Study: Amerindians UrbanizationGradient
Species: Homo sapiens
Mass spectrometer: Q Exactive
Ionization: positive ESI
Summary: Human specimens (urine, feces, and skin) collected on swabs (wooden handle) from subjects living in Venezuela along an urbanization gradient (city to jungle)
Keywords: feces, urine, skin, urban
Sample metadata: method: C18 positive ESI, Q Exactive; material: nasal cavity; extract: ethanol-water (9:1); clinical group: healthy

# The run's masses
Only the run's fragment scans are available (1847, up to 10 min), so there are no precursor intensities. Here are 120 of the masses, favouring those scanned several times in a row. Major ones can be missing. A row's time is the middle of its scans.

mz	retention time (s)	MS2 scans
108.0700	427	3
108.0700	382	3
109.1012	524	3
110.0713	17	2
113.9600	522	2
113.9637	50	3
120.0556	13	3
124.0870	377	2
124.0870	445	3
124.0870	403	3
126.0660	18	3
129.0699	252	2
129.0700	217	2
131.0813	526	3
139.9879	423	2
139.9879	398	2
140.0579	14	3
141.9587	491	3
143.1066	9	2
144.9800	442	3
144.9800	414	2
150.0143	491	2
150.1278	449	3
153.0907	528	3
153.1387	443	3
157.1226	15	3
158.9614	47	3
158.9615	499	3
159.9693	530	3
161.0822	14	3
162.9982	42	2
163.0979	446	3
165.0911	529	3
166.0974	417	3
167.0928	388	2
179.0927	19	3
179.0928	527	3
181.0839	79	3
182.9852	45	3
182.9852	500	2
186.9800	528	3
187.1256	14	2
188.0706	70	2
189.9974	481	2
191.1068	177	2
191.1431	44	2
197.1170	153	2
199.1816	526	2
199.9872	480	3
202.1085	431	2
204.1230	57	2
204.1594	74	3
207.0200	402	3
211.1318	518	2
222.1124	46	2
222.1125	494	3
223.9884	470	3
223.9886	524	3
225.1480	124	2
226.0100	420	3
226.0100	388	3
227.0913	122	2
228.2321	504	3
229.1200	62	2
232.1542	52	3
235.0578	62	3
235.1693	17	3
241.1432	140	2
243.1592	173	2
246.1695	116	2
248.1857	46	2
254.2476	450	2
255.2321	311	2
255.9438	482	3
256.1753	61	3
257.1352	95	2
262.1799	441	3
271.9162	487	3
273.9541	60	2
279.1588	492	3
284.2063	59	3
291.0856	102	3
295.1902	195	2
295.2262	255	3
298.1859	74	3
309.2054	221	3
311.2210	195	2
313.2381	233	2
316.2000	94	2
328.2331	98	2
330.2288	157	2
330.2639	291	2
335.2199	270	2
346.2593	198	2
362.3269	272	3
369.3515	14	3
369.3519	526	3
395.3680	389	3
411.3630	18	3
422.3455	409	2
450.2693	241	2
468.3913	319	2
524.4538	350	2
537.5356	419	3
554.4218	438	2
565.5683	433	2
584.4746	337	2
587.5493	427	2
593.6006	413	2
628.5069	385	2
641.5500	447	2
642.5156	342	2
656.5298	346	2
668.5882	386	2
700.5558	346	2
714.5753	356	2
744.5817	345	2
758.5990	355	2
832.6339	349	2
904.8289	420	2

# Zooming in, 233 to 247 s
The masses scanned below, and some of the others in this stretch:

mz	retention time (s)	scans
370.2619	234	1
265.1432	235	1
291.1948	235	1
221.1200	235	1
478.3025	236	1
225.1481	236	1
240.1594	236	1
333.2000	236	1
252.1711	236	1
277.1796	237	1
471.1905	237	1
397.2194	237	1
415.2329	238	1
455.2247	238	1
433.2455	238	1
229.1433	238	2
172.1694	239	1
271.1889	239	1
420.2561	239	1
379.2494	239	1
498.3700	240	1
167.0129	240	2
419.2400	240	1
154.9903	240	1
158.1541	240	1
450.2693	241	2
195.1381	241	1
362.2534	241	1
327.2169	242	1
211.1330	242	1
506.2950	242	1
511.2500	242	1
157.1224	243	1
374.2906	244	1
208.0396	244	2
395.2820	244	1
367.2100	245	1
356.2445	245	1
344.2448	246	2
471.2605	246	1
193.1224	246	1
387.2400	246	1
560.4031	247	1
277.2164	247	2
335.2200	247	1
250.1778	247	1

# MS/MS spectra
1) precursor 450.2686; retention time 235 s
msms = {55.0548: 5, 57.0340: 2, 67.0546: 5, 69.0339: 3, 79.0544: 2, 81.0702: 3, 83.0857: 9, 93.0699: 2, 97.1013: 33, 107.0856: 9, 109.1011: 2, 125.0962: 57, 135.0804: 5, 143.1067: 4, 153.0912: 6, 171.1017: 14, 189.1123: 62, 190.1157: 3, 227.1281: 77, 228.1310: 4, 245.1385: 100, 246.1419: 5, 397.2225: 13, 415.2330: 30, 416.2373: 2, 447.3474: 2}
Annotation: Ion formula probably C21H40NO9+.
Peaks: m/z 55.0548 C4H7+ | m/z 67.0546 C5H7+ | m/z 83.0857 C6H11+ | m/z 97.1013 C7H13+ | m/z 107.0856 C8H11+ | m/z 125.0962 C8H13O+ | m/z 135.0804 C9H11O+ | m/z 153.0912 C9H13O2+ | m/z 171.1017 C9H15O3+ | m/z 189.1123 C9H17O4+ | m/z 227.1281 C12H19O4+ | m/z 245.1385 C12H21O5+ | m/z 397.2225 C21H33O7+ (loss of 2 H2O + NH3) | m/z 415.2330 C21H35O8+ (loss of H2O + NH3)

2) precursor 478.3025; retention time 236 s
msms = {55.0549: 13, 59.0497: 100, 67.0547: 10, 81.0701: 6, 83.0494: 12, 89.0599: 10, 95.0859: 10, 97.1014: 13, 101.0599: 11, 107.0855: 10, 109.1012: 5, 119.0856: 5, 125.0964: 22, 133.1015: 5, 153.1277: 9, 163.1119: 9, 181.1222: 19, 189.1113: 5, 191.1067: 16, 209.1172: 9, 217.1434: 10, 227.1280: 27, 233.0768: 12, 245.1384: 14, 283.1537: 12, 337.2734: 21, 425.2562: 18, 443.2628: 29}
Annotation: C23H44NO9+; most likely C23H40O9 as [M+NH4]+. No structure assigned. Estimated probability 0.83.
Peaks: m/z 55.0549 C4H7+ | m/z 59.0497 C3H7O+ | m/z 67.0547 C5H7+ | m/z 81.0701 C6H9+ | m/z 83.0494 C5H7O+ | m/z 89.0599 C4H9O2+ | m/z 95.0859 C7H11+ | m/z 97.1014 C7H13+ | m/z 101.0599 C5H9O2+ | m/z 107.0855 C8H11+ | m/z 109.1012 C8H13+ | m/z 119.0856 C9H11+ | m/z 125.0964 C8H13O+ | m/z 133.1015 C10H13+ | m/z 153.1277 C10H17O+ | m/z 163.1119 C11H15O+ | m/z 181.1222 C11H17O2+ | m/z 189.1113 C9H17O4+ | m/z 191.1067 C12H15O2+ | m/z 209.1172 C12H17O3+ | m/z 217.1434 C11H21O4+ | m/z 227.1280 C12H19O4+ | m/z 245.1384 C12H21O5+ | m/z 337.2734 C21H37O3+ | m/z 425.2562 C23H37O7+ (loss of 2 H2O + NH3) | m/z 443.2628 C23H39O8+ (loss of H2O + NH3)

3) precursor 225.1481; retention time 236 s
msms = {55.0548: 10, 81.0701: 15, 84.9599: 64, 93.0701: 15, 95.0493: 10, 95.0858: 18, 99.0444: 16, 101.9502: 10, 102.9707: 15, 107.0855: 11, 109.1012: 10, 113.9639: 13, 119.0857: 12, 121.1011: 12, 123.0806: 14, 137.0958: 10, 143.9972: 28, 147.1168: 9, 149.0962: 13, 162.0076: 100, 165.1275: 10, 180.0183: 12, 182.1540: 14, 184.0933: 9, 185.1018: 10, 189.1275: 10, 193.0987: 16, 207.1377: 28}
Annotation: C13H21O3+; most likely C13H20O3 as [M+H]+. No structure assigned. Some main peaks are unassigned, so the spectrum may be mixed.

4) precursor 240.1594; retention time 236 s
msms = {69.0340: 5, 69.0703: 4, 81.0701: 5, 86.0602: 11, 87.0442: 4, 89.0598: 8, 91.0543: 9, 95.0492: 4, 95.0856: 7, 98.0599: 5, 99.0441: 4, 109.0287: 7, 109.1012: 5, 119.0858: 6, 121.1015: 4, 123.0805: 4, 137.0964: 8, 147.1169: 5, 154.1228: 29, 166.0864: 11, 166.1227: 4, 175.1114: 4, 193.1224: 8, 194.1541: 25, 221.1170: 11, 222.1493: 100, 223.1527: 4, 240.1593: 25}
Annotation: C13H22NO3+; most likely C13H21NO3 as [M+H]+. No structure assigned. Estimated probability 0.78.
Peaks: m/z 69.0340 C4H5O+ | m/z 81.0701 C6H9+ | m/z 86.0602 C4H8NO+ | m/z 87.0442 C4H7O2+ | m/z 91.0543 C7H7+ | m/z 95.0492 C6H7O+ | m/z 95.0856 C7H11+ | m/z 98.0599 C5H8NO+ | m/z 109.0287 C6H5O2+ | m/z 109.1012 C8H13+ | m/z 119.0858 C9H11+ | m/z 123.0805 C8H11O+ | m/z 137.0964 C9H13O+ | m/z 147.1169 C11H15+ (loss of C2H7NO3) | m/z 154.1228 C9H16NO+ (loss of C4H6O2) | m/z 166.0864 C9H12NO2+ (loss of C4H10O) | m/z 193.1224 C12H17O2+ (loss of CH5NO) | m/z 194.1541 C12H20NO+ (loss of CH2O2) | m/z 222.1493 C13H20NO2+ (loss of H2O) | m/z 240.1593 precursor

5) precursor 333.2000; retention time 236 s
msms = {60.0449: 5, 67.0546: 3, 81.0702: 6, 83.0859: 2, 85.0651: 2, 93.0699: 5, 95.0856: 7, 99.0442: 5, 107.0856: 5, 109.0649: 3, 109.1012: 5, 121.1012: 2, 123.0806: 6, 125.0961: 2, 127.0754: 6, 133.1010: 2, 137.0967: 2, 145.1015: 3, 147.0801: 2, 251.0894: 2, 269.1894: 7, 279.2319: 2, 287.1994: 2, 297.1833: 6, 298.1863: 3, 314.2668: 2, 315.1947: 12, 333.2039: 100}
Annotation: By mass alone: 145.1015 C11H13+, 137.0967 C9H13O+, 133.1010 C10H13+, 121.1012 C9H13+, 109.1012 C8H13+, 107.0856 C8H11+, 95.0856 C7H11+, 93.0699 C7H9+, 85.0651 C5H9O+, 83.0859 C6H11+, 81.0702 C6H9+, 67.0546 C5H7+, 60.0449 C2H6NO+.

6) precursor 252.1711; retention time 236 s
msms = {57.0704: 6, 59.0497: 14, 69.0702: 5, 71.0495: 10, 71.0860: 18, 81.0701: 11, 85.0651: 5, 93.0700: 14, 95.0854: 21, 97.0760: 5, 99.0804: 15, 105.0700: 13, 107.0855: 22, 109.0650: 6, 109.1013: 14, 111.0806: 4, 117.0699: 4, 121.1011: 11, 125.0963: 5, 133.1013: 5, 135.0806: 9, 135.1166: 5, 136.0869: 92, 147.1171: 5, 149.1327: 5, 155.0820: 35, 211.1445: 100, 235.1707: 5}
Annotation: Candidate ion formulas, none certain: C13H22N3O2+ 0.30. By mass alone: 149.1327 C11H17+, 133.1013 C10H13+, 121.1011 C9H13+, 109.1013 C8H13+, 107.0855 C8H11+, 105.0700 C8H9+, 95.0854 C7H11+, 93.0700 C7H9+, 81.0701 C6H9+, 71.0860 C5H11+, 71.0495 C4H7O+, 59.0497 C3H7O+, 57.0704 C4H9+.

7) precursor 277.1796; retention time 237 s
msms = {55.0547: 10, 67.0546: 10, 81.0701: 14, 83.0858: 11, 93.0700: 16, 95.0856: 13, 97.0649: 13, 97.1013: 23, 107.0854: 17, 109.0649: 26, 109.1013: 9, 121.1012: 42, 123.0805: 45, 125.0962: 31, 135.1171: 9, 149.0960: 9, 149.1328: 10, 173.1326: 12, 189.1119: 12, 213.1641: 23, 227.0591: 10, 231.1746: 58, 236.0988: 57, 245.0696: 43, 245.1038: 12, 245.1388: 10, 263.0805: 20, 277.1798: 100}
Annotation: Composition C17H25O3+; not identified further. Estimated probability 1.00.
Peaks: m/z 55.0547 C4H7+ | m/z 67.0546 C5H7+ | m/z 81.0701 C6H9+ | m/z 83.0858 C6H11+ | m/z 93.0700 C7H9+ | m/z 95.0856 C7H11+ | m/z 97.0649 C6H9O+ | m/z 97.1013 C7H13+ | m/z 107.0854 C8H11+ | m/z 109.0649 C7H9O+ | m/z 109.1013 C8H13+ | m/z 121.1012 C9H13+ | m/z 123.0805 C8H11O+ | m/z 125.0962 C8H13O+ | m/z 135.1171 C10H15+ | m/z 149.0960 C10H13O+ | m/z 149.1328 C11H17+ | m/z 173.1326 C13H17+ | m/z 213.1641 C16H21+ (loss of CH2O2 + H2O) | m/z 231.1746 C16H23O+ (loss of CH2O2) | m/z 277.1798 precursor
Structure candidates for C17H24O3 [M+H]+, most likely first: 13-Keto-8(14)-Podocarpen-18-oic acid, CC1(C(=O)O)CCCC2(C)C3CCC(=O)C=C3CCC12: 0.44 | not listed: 0.56

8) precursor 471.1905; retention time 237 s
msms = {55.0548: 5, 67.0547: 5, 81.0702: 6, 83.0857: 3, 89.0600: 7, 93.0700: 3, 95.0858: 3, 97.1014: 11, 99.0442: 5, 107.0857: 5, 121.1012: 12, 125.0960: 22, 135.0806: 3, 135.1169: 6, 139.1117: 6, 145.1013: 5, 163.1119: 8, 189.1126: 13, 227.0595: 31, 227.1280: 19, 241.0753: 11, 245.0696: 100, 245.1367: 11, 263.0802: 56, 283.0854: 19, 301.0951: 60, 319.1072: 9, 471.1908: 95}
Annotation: By mass alone: 135.1169 C10H15+, 121.1012 C9H13+, 107.0857 C8H11+, 97.1014 C7H13+, 89.0600 C4H9O2+, 81.0702 C6H9+, 55.0548 C4H7+.

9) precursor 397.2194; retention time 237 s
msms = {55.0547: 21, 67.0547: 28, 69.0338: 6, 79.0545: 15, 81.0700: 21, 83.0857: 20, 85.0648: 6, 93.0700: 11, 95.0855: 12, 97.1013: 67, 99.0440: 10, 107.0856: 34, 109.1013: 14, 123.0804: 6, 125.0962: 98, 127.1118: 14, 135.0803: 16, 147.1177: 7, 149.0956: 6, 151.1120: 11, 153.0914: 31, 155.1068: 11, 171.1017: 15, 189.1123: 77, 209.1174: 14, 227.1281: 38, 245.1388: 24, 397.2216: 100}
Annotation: Ion formula probably C19H34NaO7+. This ion alone may not settle the call. Estimated probability 0.85.
Peaks: m/z 55.0547 C4H7+ | m/z 67.0547 C5H7+ | m/z 69.0338 C4H5O+ | m/z 79.0545 C6H7+ | m/z 81.0700 C6H9+ | m/z 83.0857 C6H11+ | m/z 85.0648 C5H9O+ | m/z 93.0700 C7H9+ | m/z 95.0855 C7H11+ | m/z 97.1013 C7H13+ | m/z 99.0440 C5H7O2+ | m/z 107.0856 C8H11+ | m/z 109.1013 C8H13+ | m/z 123.0804 C8H11O+ | m/z 125.0962 C8H13O+ | m/z 127.1118 C8H15O+ | m/z 135.0803 C9H11O+ | m/z 147.1177 C11H15+ | m/z 149.0956 C10H13O+ | m/z 151.1120 C10H15O+ | m/z 153.0914 C9H13O2+ | m/z 155.1068 C9H15O2+ | m/z 171.1017 C9H15O3+ | m/z 189.1123 C9H17O4+ | m/z 209.1174 C12H17O3+ | m/z 227.1281 C12H19O4+ | m/z 245.1388 C12H21O5+ | m/z 397.2216 precursor

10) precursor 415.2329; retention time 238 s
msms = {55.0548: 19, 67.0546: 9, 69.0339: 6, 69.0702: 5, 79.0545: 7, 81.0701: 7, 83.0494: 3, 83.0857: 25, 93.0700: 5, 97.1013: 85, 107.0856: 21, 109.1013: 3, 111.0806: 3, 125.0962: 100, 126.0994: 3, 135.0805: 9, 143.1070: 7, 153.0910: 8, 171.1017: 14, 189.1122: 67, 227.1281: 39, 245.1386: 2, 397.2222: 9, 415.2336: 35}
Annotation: Composition C21H35O8+; not identified further. Estimated probability 0.94.
Peaks: m/z 55.0548 C4H7+ | m/z 67.0546 C5H7+ | m/z 69.0339 C4H5O+ | m/z 69.0702 C5H9+ | m/z 79.0545 C6H7+ | m/z 81.0701 C6H9+ | m/z 83.0857 C6H11+ | m/z 93.0700 C7H9+ | m/z 97.1013 C7H13+ | m/z 107.0856 C8H11+ | m/z 125.0962 C8H13O+ | m/z 135.0805 C9H11O+ | m/z 143.1070 C8H15O2+ | m/z 153.0910 C9H13O2+ | m/z 171.1017 C9H15O3+ | m/z 189.1122 C9H17O4+ | m/z 227.1281 C12H19O4+ | m/z 397.2222 C21H33O7+ (loss of H2O) | m/z 415.2336 precursor

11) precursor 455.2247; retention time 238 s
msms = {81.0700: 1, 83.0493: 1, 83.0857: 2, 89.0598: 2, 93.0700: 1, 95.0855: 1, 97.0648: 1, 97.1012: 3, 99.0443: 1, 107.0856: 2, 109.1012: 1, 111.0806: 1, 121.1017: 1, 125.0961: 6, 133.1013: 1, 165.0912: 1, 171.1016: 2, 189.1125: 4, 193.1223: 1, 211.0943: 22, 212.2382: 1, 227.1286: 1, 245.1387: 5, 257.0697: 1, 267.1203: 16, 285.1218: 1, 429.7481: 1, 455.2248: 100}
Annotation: Ion formula probably C21H36NaO9+.
Peaks: m/z 81.0700 C6H9+ | m/z 83.0857 C6H11+ | m/z 89.0598 C4H9O2+ | m/z 97.1012 C7H13+ | m/z 107.0856 C8H11+ | m/z 125.0961 C8H13O+ | m/z 171.1016 C9H15O3+ | m/z 189.1125 C9H17O4+ | m/z 211.0943 C9H16NaO4+ | m/z 245.1387 C12H21O5+ | m/z 267.1203 C12H20NaO5+ | m/z 455.2248 precursor

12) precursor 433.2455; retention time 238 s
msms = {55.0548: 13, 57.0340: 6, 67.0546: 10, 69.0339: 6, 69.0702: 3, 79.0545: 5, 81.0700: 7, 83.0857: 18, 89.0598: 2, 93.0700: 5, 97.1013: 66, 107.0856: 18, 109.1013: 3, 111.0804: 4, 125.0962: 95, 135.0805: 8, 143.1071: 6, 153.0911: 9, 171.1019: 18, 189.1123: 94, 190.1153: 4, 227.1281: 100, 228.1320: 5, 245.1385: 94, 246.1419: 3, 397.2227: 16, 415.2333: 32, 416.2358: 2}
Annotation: Ion formula probably C21H37O9+.
Peaks: m/z 55.0548 C4H7+ | m/z 57.0340 C3H5O+ | m/z 67.0546 C5H7+ | m/z 69.0339 C4H5O+ | m/z 79.0545 C6H7+ | m/z 81.0700 C6H9+ | m/z 83.0857 C6H11+ | m/z 93.0700 C7H9+ | m/z 97.1013 C7H13+ | m/z 107.0856 C8H11+ | m/z 111.0804 C7H11O+ | m/z 125.0962 C8H13O+ | m/z 135.0805 C9H11O+ | m/z 143.1071 C8H15O2+ | m/z 153.0911 C9H13O2+ | m/z 171.1019 C9H15O3+ | m/z 189.1123 C9H17O4+ | m/z 227.1281 C12H19O4+ | m/z 245.1385 C12H21O5+ | m/z 397.2227 C21H33O7+ (loss of 2 H2O) | m/z 415.2333 C21H35O8+ (loss of H2O)

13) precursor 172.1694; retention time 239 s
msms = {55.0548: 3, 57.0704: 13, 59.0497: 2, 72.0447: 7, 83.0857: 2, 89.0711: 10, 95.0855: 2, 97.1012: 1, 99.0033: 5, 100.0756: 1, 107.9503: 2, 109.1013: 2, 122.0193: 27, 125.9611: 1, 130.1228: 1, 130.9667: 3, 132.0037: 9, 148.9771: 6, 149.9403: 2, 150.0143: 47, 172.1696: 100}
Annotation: Composition C10H22NO+; not identified further.

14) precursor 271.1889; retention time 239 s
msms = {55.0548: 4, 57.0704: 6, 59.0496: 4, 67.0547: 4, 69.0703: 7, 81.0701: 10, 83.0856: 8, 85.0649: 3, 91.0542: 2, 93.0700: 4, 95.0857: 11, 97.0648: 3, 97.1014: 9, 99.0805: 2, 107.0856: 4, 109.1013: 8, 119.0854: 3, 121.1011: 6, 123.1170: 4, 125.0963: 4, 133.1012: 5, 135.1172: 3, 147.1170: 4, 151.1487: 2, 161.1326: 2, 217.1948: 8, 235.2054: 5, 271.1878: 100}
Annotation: Level 3: related to the [M+H]+ ion of Nephrosteranic acid, CCCCCCCCCCCC1OC(=O)C(C)C1C(=O)O, with -C2H4 (-28.0313 Da). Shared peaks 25, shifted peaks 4. That gives C15H26O4 ([M+H]+). The link is tentative.
Peaks: m/z 55.0548 C4H7+ | m/z 57.0704 C4H9+ | m/z 67.0547 C5H7+ | m/z 69.0703 C5H9+ | m/z 81.0701 C6H9+ | m/z 83.0856 C6H11+ | m/z 91.0542 C7H7+ | m/z 93.0700 C7H9+ | m/z 95.0857 C7H11+ | m/z 97.0648 C6H9O+ | m/z 97.1014 C7H13+ | m/z 107.0856 C8H11+ | m/z 109.1013 C8H13+ | m/z 119.0854 C9H11+ | m/z 121.1011 C9H13+ | m/z 123.1170 C9H15+ | m/z 133.1012 C10H13+ | m/z 135.1172 C10H15+ | m/z 147.1170 C11H15+ | m/z 151.1487 C11H19+ | m/z 161.1326 C12H17+ | m/z 271.1878 precursor

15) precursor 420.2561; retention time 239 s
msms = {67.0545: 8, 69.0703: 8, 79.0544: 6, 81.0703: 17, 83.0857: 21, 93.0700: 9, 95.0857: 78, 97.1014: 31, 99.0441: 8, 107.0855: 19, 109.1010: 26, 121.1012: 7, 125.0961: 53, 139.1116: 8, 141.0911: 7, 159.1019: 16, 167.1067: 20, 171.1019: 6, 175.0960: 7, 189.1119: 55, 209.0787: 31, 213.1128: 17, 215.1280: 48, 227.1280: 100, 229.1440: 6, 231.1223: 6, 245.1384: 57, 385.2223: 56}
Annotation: Ion formula probably C20H38NO8+.
Peaks: m/z 67.0545 C5H7+ | m/z 69.0703 C5H9+ | m/z 79.0544 C6H7+ | m/z 81.0703 C6H9+ | m/z 83.0857 C6H11+ | m/z 93.0700 C7H9+ | m/z 95.0857 C7H11+ | m/z 97.1014 C7H13+ | m/z 99.0441 C5H7O2+ | m/z 107.0855 C8H11+ | m/z 109.1010 C8H13+ | m/z 121.1012 C9H13+ | m/z 125.0961 C8H13O+ | m/z 139.1116 C9H15O+ | m/z 141.0911 C8H13O2+ | m/z 159.1019 C8H15O3+ | m/z 167.1067 C10H15O2+ | m/z 171.1019 C9H15O3+ | m/z 175.0960 C8H15O4+ | m/z 189.1119 C9H17O4+ | m/z 213.1128 C11H17O4+ | m/z 215.1280 C11H19O4+ | m/z 227.1280 C12H19O4+ | m/z 229.1440 C12H21O4+ | m/z 231.1223 C11H19O5+ | m/z 245.1384 C12H21O5+ | m/z 385.2223 C20H33O7+ (loss of H2O + NH3)

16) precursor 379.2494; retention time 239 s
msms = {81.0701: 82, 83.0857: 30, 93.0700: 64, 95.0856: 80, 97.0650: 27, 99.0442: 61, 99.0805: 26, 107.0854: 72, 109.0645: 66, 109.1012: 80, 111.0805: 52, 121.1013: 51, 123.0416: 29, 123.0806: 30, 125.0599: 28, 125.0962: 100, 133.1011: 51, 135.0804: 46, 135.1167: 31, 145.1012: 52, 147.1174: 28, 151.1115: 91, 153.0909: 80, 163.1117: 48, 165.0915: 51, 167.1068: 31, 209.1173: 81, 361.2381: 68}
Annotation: C22H35O5+; most likely C22H34O5 as [M+H]+. No structure assigned. Estimated probability 0.81.
Peaks: m/z 81.0701 C6H9+ | m/z 83.0857 C6H11+ | m/z 93.0700 C7H9+ | m/z 95.0856 C7H11+ | m/z 97.0650 C6H9O+ | m/z 99.0442 C5H7O2+ | m/z 99.0805 C6H11O+ | m/z 107.0854 C8H11+ | m/z 109.0645 C7H9O+ | m/z 109.1012 C8H13+ | m/z 111.0805 C7H11O+ | m/z 121.1013 C9H13+ | m/z 123.0806 C8H11O+ | m/z 125.0599 C7H9O2+ | m/z 125.0962 C8H13O+ | m/z 133.1011 C10H13+ | m/z 135.0804 C9H11O+ | m/z 135.1167 C10H15+ | m/z 145.1012 C11H13+ | m/z 147.1174 C11H15+ | m/z 151.1115 C10H15O+ | m/z 153.0909 C9H13O2+ | m/z 163.1117 C11H15O+ | m/z 165.0915 C10H13O2+ | m/z 167.1068 C10H15O2+ | m/z 209.1173 C12H17O3+ | m/z 361.2381 C22H33O4+ (loss of H2O)

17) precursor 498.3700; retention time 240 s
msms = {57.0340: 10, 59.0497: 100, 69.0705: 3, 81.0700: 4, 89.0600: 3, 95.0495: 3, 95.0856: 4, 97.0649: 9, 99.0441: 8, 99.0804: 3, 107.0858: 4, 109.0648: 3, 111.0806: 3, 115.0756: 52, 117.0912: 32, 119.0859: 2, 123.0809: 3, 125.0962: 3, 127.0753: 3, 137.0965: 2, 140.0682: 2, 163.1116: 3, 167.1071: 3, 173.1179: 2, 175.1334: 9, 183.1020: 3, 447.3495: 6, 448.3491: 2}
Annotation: Candidate ion formulas, none certain: C28H53NO4P+ 0.23. By mass alone: 59.0497 C3H7O+, 57.0340 C3H5O+.

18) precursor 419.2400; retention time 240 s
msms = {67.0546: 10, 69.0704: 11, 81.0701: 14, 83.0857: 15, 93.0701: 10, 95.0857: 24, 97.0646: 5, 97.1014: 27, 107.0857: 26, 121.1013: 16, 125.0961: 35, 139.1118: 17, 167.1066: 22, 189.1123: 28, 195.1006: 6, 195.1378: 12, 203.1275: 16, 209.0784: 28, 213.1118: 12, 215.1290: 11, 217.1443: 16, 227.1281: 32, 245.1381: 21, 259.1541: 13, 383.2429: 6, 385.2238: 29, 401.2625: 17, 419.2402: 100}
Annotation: By mass alone: 121.1013 C9H13+, 107.0857 C8H11+, 97.1014 C7H13+, 95.0857 C7H11+, 93.0701 C7H9+, 83.0857 C6H11+, 81.0701 C6H9+, 69.0704 C5H9+, 67.0546 C5H7+.

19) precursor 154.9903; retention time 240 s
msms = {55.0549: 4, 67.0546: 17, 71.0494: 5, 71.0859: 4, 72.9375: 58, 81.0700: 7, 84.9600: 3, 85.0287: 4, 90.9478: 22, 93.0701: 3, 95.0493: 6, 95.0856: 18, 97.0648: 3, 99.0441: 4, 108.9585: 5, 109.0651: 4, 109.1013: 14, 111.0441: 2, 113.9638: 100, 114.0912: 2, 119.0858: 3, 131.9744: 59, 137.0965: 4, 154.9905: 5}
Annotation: Likely inorganic or metal-containing ion. Estimated probability 0.80.

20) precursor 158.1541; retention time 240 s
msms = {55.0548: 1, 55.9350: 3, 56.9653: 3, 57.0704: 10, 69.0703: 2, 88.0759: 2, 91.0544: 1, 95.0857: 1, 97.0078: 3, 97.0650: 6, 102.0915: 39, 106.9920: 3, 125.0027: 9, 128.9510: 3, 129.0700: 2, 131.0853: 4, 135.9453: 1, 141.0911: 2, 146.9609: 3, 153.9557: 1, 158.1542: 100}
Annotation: C9H20NO+; most likely C9H19NO as [M+H]+. No structure assigned. Estimated probability 0.98.
Peaks: m/z 57.0704 C4H9+ | m/z 69.0703 C5H9+ (loss of C4H11NO) | m/z 88.0759 C4H10NO+ (loss of C5H10) | m/z 102.0915 C5H12NO+ (loss of C4H8) | m/z 158.1542 precursor

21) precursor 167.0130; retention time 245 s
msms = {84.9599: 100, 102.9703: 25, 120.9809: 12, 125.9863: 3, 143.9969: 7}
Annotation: Likely inorganic or metal-containing ion. Estimated probability 0.80.

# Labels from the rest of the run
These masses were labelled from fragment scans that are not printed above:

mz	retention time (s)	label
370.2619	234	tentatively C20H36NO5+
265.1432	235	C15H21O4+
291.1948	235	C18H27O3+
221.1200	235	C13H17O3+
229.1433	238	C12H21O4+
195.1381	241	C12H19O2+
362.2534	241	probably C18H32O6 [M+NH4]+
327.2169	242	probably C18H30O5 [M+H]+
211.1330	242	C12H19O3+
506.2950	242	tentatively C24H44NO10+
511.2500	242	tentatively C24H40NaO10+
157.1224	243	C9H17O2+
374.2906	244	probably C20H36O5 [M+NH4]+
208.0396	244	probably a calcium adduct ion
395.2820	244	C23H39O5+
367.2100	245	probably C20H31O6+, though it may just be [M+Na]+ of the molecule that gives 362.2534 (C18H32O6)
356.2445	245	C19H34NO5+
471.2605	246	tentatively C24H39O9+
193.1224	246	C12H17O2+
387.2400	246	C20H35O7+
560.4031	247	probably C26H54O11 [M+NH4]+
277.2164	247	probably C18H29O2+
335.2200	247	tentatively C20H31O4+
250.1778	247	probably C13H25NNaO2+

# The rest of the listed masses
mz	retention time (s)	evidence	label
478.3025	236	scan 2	probably C23H40O9 [M+NH4]+
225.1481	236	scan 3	probably C13H20O3 [M+H]+ (the spectrum may be mixed)
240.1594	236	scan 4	probably C13H21NO3 [M+H]+
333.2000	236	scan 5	unknown
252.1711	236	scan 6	unknown
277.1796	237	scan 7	C17H25O3+
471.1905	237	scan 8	unknown
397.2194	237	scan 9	tentatively C19H34NaO7+
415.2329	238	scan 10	C21H35O8+
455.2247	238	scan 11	tentatively C21H36NaO9+
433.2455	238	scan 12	tentatively C21H37O9+
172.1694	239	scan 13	probably C10H22NO+
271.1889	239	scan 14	probably C15H26O4 [M+H]+
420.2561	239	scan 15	tentatively C20H38NO8+
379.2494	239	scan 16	probably C22H34O5 [M+H]+
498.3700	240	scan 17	unknown
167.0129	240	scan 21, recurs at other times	probably an inorganic or metal-containing ion (perhaps background, or a peak's tail)
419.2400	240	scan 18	unknown
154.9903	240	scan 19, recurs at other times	probably an inorganic or metal-containing ion (perhaps background, or a peak's tail)
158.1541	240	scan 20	probably C9H19NO [M+H]+
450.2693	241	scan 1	tentatively C21H40NO9+
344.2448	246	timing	probably [M+NH4]+ of the molecule that gives 327.2169 (C18H30O5)

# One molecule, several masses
- At 242 s, 2 masses probably come from one molecule, C18H30O5: 327.2169 [M+H]+ and 344.2448 [M+NH4]+.